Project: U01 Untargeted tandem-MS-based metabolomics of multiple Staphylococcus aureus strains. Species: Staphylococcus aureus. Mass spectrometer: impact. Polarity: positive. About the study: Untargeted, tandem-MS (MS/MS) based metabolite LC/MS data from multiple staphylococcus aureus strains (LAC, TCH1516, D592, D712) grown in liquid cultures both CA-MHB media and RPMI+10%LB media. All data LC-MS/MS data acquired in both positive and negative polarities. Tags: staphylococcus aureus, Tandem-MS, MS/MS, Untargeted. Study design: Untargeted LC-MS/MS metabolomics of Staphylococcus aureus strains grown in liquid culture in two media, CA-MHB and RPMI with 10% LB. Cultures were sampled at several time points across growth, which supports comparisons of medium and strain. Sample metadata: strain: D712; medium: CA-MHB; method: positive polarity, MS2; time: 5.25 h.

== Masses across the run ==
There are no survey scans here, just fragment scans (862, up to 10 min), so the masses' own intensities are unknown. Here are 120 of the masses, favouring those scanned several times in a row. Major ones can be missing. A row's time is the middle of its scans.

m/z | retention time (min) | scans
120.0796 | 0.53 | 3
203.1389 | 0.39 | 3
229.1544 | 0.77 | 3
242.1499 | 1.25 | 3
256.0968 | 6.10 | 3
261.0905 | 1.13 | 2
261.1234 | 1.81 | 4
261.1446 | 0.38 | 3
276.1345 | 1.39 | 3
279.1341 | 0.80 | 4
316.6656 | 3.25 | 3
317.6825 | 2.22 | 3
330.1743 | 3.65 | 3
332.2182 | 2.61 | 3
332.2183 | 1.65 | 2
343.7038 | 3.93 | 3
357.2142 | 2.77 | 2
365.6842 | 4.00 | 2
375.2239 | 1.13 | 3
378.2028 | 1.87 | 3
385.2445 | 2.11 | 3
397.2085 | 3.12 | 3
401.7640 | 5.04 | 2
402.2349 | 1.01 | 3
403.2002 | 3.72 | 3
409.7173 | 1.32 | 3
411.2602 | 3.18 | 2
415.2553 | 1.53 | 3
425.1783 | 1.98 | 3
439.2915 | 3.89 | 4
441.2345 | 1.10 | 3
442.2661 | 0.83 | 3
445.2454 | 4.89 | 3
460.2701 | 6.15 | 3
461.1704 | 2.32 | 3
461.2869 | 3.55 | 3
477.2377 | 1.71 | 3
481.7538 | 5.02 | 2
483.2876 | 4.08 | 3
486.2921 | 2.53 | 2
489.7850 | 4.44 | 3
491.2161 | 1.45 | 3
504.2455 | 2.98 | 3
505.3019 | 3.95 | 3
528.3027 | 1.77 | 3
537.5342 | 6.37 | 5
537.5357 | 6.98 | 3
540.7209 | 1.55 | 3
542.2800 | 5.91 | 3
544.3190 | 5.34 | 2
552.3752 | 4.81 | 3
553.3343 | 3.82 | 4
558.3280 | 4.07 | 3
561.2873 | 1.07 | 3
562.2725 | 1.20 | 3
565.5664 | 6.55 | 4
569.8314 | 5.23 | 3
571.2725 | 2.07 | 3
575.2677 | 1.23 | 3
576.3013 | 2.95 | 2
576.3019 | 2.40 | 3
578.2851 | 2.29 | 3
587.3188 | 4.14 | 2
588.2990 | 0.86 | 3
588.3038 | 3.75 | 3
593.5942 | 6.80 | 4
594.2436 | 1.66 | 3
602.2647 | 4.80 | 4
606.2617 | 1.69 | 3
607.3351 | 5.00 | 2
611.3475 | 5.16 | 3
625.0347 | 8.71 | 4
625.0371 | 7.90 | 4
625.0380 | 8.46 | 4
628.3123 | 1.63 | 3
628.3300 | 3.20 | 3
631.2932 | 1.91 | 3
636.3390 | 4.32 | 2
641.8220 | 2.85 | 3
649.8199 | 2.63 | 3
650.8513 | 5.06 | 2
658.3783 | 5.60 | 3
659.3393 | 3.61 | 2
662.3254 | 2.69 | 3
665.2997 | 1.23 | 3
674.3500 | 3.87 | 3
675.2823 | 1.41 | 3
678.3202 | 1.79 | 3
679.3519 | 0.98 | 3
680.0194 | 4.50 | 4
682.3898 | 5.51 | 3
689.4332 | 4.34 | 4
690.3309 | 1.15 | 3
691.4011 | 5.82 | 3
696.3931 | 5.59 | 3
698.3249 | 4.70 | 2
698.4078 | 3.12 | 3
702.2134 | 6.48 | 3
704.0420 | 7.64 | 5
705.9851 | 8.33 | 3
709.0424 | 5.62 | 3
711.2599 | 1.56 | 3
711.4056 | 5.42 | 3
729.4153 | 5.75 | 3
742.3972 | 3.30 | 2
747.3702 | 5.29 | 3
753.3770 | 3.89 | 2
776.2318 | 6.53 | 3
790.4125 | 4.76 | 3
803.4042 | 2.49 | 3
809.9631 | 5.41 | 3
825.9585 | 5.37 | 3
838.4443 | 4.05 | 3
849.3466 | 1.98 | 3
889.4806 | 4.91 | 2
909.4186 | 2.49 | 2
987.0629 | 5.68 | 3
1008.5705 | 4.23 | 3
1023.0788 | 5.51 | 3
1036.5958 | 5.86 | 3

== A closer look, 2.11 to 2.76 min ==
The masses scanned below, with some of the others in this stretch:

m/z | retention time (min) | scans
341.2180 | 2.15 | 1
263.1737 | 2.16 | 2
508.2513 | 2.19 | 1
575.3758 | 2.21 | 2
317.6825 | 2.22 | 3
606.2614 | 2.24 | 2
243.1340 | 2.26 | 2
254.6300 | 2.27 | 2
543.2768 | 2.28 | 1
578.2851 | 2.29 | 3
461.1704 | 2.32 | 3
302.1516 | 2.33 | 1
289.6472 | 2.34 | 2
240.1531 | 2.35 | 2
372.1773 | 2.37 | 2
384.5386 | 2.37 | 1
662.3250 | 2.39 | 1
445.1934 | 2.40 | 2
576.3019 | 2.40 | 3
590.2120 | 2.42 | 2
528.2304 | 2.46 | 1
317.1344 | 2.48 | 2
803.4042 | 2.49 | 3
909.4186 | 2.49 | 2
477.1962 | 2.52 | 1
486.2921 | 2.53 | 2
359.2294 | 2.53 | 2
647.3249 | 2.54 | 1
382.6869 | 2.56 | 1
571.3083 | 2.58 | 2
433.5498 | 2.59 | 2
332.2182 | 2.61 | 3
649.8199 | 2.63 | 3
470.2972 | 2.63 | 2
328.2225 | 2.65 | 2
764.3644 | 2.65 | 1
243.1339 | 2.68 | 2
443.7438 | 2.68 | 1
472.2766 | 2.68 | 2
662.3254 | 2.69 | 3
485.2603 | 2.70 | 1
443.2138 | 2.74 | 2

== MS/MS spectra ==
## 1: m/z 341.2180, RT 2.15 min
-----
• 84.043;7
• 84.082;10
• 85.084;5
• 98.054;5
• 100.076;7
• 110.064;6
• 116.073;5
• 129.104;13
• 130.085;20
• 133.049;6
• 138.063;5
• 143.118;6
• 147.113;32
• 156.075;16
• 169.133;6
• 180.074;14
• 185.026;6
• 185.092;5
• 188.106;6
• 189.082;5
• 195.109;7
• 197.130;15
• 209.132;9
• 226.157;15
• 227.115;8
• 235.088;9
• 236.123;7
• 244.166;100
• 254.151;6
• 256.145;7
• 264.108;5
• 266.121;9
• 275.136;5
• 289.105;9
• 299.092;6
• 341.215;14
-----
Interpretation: Best ion formula, uncertain: C16H29N4O4+.
Chance of each structure for C16H28N4O4 [M+H]+:
prolylprolyllysine, NCCCCC(NC(=O)C1CCCN1C(=O)C1CCCN1)C(=O)O: 0.31
not listed: 0.69
Fragment ions:
341.215 = C16H29N4O4+ precursor
256.145 = C15H18N3O+
227.115 = C14H15N2O+
195.109 = C5H15N4O4+
185.092 = C8H13N2O3+
180.074 = C8H10N3O2+
169.133 = C9H17N2O+
156.075 = C6H10N3O2+
147.113 = C6H15N2O2+
143.118 = C7H15N2O+
130.085 = C6H12NO2+
100.076 = C5H10NO+
84.043 = C4H6NO+

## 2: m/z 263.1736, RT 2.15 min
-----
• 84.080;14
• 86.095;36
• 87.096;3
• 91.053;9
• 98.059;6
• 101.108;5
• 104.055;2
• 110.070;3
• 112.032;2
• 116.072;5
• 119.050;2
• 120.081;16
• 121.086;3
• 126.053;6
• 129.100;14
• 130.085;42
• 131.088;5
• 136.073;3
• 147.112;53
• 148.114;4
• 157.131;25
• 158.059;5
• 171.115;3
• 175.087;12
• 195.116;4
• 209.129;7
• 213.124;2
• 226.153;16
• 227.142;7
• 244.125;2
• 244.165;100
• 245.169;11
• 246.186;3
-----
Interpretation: Fragments with one fitting formula: 120.081 C8H10N+, 101.108 C5H13N2+, 86.095 C5H12N+, 84.080 C5H10N+.

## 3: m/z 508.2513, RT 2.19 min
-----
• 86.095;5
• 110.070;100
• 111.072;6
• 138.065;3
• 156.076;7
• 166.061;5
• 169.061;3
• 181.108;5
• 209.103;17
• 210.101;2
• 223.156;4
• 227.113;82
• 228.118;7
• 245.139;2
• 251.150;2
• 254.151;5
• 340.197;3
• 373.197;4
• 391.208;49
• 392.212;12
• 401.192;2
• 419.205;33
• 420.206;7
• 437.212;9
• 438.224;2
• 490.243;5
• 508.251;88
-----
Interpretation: C22H34N7O7+; most likely C22H33N7O7 as [M+H]+. No structure assigned. Likely class: Polypeptides.
Chance of each structure for C22H33N7O7 [M+H]+:
CC(C)CC(NC(=O)CNC(=O)C1CCC(=O)N1)C(=O)NC(Cc1cnc[nH]1)C(=O)NC(C)C(=O)O (in silico): 0.12
CCC(C)C(NC(=O)CNC(=O)C1CCC(=O)N1)C(=O)NC(Cc1cnc[nH]1)C(=O)NC(C)C(=O)O (in silico): 0.07
not listed: 0.81
Fragment ions:
508.251 = C22H34N7O7+ precursor
490.243 = C22H32N7O6+
437.212 = C19H29N6O6+
391.208 = C18H27N6O4+
227.113 = C9H15N4O3+
209.103 = C9H13N4O2+
156.076 = C6H10N3O2+
110.070 = C5H8N3+
86.095 = C5H12N+

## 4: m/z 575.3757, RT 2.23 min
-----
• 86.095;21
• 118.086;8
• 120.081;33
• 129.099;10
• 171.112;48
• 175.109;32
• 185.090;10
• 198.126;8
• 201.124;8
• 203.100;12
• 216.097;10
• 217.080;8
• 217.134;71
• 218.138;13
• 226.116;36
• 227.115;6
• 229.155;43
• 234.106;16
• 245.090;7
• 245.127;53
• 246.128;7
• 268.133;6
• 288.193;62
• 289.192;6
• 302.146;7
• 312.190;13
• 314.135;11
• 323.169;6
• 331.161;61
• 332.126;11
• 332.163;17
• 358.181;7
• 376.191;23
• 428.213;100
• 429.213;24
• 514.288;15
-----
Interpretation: Best ion formula, uncertain: C26H51N6O8+.
Fragment ions:
331.161 = C13H23N4O6+
323.169 = C14H27O8+
312.190 = C15H26N3O4+
268.133 = C17H18NO2+
245.127 = C14H17N2O2+
245.090 = C13H13N2O3+
234.106 = C8H16N3O5+
229.155 = C11H21N2O3+
217.134 = C13H17N2O+
217.080 = C8H13N2O5+
216.097 = C8H14N3O4+
201.124 = C9H17N2O3+
198.126 = C14H16N+
185.090 = C8H13N2O3+
171.112 = C8H15N2O2+
120.081 = C8H10N+
118.086 = C5H12NO2+
86.095 = C5H12N+

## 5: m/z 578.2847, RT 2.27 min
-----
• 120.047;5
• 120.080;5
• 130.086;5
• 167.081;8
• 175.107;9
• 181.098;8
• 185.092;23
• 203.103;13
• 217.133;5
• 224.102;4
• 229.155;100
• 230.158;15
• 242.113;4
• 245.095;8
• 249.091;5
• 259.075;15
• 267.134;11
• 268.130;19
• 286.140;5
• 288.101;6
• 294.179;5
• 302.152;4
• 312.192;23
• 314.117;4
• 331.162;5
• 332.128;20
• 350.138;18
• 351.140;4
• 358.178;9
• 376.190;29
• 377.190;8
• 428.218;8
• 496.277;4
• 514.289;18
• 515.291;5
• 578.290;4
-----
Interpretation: C24H44N5O9S+; most likely C24H43N5O9S as [M+H]+. No structure assigned.
Fragment ions:
377.190 = C16H29N2O8+
350.138 = C13H24N3O6S+
332.128 = C13H22N3O5S+
294.179 = C15H24N3O3+
229.155 = C11H21N2O3+
217.133 = C13H17N2O+
203.103 = C8H15N2O4+
185.092 = C8H13N2O3+
175.107 = C7H15N2O3+
167.081 = C8H11N2O2+
130.086 = C6H12NO2+
120.080 = C8H10N+
120.047 = C4H10NOS+

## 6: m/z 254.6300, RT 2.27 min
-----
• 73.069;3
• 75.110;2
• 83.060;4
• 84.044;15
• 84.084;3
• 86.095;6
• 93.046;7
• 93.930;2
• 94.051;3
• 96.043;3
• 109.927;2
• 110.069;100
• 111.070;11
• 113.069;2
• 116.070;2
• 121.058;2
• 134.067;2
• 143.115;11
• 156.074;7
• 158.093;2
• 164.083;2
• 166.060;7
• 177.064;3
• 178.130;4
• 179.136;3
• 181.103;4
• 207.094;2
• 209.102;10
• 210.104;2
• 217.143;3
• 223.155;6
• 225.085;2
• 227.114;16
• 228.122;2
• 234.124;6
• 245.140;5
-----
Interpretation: Unassigned.

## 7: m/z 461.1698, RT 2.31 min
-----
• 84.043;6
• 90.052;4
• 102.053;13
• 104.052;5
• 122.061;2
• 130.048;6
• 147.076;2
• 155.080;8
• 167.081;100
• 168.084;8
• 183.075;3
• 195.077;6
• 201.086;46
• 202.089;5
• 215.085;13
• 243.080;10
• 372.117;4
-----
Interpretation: Best ion formula, uncertain: C18H29N4O8S+.
Fragment ions:
201.086 = C8H13N2O4+
195.077 = C9H11N2O3+
167.081 = C8H11N2O2+
155.080 = C7H11N2O2+
130.048 = C5H8NO3+
104.052 = C4H10NS+

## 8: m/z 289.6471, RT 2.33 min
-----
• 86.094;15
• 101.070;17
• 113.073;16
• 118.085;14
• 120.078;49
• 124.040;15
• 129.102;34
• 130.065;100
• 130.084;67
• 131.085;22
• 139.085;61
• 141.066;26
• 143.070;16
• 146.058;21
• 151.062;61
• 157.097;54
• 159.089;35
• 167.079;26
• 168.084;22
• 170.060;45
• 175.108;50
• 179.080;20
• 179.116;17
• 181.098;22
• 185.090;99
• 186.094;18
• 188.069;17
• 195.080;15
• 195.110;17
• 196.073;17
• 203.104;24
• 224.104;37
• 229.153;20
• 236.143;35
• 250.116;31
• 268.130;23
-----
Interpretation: Unassigned.

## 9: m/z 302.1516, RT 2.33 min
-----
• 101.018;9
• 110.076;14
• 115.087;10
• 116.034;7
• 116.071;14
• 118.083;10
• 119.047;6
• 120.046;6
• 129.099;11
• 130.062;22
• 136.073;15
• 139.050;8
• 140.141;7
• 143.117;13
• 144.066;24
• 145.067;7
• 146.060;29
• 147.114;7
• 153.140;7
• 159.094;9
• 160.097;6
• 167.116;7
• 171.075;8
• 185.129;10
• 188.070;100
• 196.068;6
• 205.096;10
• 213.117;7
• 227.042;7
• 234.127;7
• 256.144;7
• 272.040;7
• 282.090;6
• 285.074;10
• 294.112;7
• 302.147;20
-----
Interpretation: Best ion formula, uncertain: C16H20N3O3+. A better scan would help confirm this.
Fragment ions:
302.147 = C16H20N3O3+ precursor
256.144 = C15H18N3O+
205.096 = C11H13N2O2+
188.070 = C11H10NO2+
171.075 = C7H11N2O3+
167.116 = C9H15N2O+
160.097 = C7H14NO3+
146.060 = C9H8NO+
144.066 = C6H10NO3+
143.117 = C7H15N2O+
139.050 = C6H7N2O2+
116.071 = C5H10NO2+
116.034 = C4H6NO3+
115.087 = C5H11N2O+

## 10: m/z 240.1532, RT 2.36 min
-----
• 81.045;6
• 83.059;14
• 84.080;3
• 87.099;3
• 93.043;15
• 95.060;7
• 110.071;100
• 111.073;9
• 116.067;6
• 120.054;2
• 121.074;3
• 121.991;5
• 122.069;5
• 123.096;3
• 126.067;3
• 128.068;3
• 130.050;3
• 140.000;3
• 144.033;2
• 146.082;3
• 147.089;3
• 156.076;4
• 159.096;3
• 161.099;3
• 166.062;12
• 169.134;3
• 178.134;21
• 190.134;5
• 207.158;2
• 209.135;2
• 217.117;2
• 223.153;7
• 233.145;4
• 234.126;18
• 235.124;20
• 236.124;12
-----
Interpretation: Fragments with one fitting formula: 95.060 C5H7N2+, 81.045 C4H5N2+. Formula candidates: C12H22N3S+, score 0.13.

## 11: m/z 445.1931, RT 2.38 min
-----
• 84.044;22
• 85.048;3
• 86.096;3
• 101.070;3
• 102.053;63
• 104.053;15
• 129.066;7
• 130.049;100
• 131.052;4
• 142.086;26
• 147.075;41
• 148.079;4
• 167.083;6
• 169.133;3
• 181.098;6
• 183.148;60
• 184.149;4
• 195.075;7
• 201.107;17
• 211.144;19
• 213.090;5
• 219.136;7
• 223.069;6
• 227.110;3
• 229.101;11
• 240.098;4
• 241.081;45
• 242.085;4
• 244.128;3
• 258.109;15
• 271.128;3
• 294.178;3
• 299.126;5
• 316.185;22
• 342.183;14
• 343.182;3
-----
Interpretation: Fragments with one fitting formula: 102.053 C4H8NO2+, 84.044 C4H6NO+.

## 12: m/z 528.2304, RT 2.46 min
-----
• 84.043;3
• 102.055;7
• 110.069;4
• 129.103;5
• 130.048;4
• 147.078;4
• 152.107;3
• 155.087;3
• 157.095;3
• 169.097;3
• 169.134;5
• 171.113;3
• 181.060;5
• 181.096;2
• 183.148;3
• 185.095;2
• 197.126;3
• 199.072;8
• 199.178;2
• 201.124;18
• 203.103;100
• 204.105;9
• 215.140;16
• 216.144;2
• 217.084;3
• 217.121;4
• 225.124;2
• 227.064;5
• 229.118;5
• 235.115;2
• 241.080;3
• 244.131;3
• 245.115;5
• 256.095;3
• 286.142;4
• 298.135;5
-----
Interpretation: Best ion formula, uncertain: C22H34N5O10+.
Fragment ions:
298.135 = C8H20N5O7+
286.142 = C17H20NO3+
245.115 = C15H17O3+
229.118 = C10H17N2O4+
203.103 = C8H15N2O4+
201.124 = C9H17N2O3+
199.072 = C8H11N2O4+
181.060 = C8H9N2O3+
130.048 = C5H8NO3+
129.103 = C6H13N2O+
102.055 = C4H8NO2+

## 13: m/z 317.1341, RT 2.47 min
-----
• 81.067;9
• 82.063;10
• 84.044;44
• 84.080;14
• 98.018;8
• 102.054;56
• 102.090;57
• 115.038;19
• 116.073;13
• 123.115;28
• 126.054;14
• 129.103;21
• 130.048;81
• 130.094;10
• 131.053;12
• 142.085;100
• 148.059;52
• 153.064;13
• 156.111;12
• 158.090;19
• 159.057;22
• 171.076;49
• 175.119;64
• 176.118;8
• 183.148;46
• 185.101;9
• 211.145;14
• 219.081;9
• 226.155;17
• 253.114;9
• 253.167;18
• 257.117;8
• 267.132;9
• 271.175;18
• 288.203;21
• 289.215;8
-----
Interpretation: C13H21N2O7+; most likely C13H20N2O7 as [M+H]+. No structure assigned. Likely class: Carboxylic acids and derivatives.
Fragment ions:
211.145 = C11H19N2O2+
183.148 = C10H19N2O+
171.076 = C7H11N2O3+
153.064 = C7H9N2O2+
148.059 = C5H10NO4+
142.085 = C7H12NO2+
130.048 = C5H8NO3+
126.054 = C6H8NO2+
115.038 = C5H7O3+
102.090 = C5H12NO+
102.054 = C4H8NO2+
84.080 = C5H10N+
84.044 = C4H6NO+

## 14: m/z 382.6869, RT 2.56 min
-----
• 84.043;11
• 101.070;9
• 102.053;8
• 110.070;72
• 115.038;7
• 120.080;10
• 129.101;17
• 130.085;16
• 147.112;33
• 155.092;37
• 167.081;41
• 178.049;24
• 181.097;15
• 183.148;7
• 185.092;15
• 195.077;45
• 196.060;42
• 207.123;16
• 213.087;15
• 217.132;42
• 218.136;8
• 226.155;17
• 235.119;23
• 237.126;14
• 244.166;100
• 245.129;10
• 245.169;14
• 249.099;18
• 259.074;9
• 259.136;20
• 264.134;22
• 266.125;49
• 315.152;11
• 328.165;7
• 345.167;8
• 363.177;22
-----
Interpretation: Fragments with one fitting formula: 120.080 C8H10N+, 102.053 C4H8NO2+, 101.070 C4H9N2O+.

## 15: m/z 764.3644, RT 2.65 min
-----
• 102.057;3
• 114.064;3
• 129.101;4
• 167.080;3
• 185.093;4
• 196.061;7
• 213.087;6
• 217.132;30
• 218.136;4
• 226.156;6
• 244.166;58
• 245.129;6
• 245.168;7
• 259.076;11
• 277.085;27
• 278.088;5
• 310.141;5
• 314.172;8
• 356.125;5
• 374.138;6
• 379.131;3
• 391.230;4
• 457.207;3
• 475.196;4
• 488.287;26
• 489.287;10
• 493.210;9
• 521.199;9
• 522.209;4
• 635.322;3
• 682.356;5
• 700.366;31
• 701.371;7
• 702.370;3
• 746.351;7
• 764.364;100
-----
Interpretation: C35H54N7O10S+; most likely C35H53N7O10S as [M+H]+. No structure assigned. Likely class: Polypeptides.
Chance of each structure for C35H53N7O10S [M+H]+:
CS(=O)CCC(NC(=O)C(N)CCC(=O)O)C(=O)N1CCCC1C(=O)NC(Cc1ccccc1)C(=O)N1CCCC1C(=O)NC(CCCCN)C(=O)O (in silico): 0.23
not listed: 0.77
Fragment ions:
764.364 = C35H54N7O10S+ precursor
746.351 = C35H52N7O9S+
226.156 = C16H20N+
217.132 = C13H17N2O+
167.080 = C8H11N2O2+
129.101 = C6H13N2O+

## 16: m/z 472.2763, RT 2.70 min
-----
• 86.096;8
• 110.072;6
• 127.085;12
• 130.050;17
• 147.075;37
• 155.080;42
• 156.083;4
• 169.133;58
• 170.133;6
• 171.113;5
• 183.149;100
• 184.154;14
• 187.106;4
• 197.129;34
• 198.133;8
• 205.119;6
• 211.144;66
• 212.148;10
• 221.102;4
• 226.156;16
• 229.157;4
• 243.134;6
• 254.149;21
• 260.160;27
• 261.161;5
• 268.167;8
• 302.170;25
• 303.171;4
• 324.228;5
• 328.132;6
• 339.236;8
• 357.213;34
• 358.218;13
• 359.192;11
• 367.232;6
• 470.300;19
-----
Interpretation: C21H38N5O7+; most likely C21H37N5O7 as [M+H]+. No structure assigned. Likely class: Polypeptides.
Fragment ions:
367.232 = C18H31N4O4+
357.213 = C16H29N4O5+
324.228 = C17H30N3O3+
302.170 = C13H24N3O5+
268.167 = C18H22NO+
260.160 = C11H22N3O4+
254.149 = C12H20N3O3+
243.134 = C11H19N2O4+
211.144 = C11H19N2O2+
205.119 = C8H17N2O4+
197.129 = C10H17N2O2+
187.106 = C8H15N2O3+
183.149 = C10H19N2O+
171.113 = C8H15N2O2+
169.133 = C9H17N2O+
155.080 = C7H11N2O2+
147.075 = C5H11N2O3+
130.050 = C5H8NO3+
86.096 = C5H12N+

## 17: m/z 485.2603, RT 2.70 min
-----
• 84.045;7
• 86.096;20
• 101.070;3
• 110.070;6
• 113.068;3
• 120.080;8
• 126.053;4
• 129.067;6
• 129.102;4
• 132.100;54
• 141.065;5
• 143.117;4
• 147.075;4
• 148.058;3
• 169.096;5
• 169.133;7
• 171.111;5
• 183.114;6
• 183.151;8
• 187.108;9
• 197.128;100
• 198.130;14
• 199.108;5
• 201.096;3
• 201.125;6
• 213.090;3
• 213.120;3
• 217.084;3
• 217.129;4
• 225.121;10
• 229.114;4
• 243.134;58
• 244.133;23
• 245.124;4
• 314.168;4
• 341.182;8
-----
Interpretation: The ion is C22H37N4O8+. A better scan would help confirm this.
Fragment ions:
314.168 = C14H24N3O5+
244.133 = C15H18NO2+
243.134 = C11H19N2O4+
225.121 = C11H17N2O3+
217.129 = C8H17N4O3+
199.108 = C9H15N2O3+
197.128 = C10H17N2O2+
187.108 = C8H15N2O3+
171.111 = C8H15N2O2+
169.133 = C9H17N2O+
169.096 = C8H13N2O2+
141.065 = C6H9N2O2+
120.080 = C8H10N+
110.070 = C5H8N3+
86.096 = C5H12N+
84.045 = C4H6NO+

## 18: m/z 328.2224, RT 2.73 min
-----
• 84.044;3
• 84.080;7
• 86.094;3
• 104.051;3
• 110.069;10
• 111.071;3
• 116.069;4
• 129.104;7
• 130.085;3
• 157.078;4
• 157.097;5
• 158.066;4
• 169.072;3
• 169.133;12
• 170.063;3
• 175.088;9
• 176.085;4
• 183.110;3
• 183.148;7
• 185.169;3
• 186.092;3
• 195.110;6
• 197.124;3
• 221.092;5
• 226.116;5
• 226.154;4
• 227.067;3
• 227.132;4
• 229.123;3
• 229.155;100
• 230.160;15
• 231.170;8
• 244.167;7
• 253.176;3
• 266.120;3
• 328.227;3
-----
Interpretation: C16H30N3O4+; most likely C16H29N3O4 as [M+H]+. No structure assigned. Likely class: Carboxylic acids and derivatives.
Fragment ions:
231.170 = C11H23N2O3+
229.155 = C11H21N2O3+
226.116 = C10H16N3O3+
183.148 = C10H19N2O+
169.133 = C9H17N2O+
157.097 = C7H13N2O2+
84.080 = C5H10N+

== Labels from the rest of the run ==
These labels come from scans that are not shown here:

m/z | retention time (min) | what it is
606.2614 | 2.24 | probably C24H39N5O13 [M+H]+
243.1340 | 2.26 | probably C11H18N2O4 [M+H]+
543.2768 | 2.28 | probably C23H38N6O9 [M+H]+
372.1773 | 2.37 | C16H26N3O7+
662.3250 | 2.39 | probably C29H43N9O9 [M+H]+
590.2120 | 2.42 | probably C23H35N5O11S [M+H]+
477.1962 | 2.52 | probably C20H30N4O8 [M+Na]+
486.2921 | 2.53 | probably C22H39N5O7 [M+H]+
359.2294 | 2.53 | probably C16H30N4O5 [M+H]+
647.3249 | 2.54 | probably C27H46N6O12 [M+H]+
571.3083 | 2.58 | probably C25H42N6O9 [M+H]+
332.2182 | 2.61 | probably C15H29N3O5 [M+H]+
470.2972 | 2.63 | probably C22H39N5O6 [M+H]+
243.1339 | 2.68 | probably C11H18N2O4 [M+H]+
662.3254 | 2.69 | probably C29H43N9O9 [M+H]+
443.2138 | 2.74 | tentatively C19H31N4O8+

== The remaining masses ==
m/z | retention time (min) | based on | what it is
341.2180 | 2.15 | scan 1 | tentatively C16H29N4O4+
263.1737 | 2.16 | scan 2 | no label
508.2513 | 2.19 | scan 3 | probably C22H33N7O7 [M+H]+
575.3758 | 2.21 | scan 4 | tentatively C26H51N6O8+
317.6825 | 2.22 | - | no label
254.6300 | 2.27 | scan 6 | no label
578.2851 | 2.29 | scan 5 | probably C24H43N5O9S [M+H]+
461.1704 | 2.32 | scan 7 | tentatively C18H29N4O8S+
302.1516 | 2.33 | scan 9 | tentatively C16H20N3O3+
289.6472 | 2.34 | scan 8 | no label
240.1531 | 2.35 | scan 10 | no label
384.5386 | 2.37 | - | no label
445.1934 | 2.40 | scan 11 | no label
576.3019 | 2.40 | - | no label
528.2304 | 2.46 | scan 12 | tentatively C22H34N5O10+
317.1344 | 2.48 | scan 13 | probably C13H20N2O7 [M+H]+
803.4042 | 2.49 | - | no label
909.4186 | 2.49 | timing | probably [2M+H]+ of the molecule that gives 477.1962 (C20H30N4O8)
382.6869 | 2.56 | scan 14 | no label
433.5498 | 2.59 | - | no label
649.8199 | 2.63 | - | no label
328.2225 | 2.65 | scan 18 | probably C16H29N3O4 [M+H]+
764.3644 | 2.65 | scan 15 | probably C35H53N7O10S [M+H]+
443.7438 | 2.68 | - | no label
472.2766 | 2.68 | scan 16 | probably C21H37N5O7 [M+H]+
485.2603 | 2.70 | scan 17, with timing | probably [2M+H]+ of the molecule that gives 243.1339 (C11H18N2O4)

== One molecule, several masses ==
- At 2.52 min, 2 masses probably come from one molecule, C20H30N4O8: 477.1962 [M+Na]+ and 909.4186 [2M+H]+.
- At 2.68 min, 2 masses probably come from one molecule, C11H18N2O4: 243.1339 [M+H]+ and 485.2603 [2M+H]+.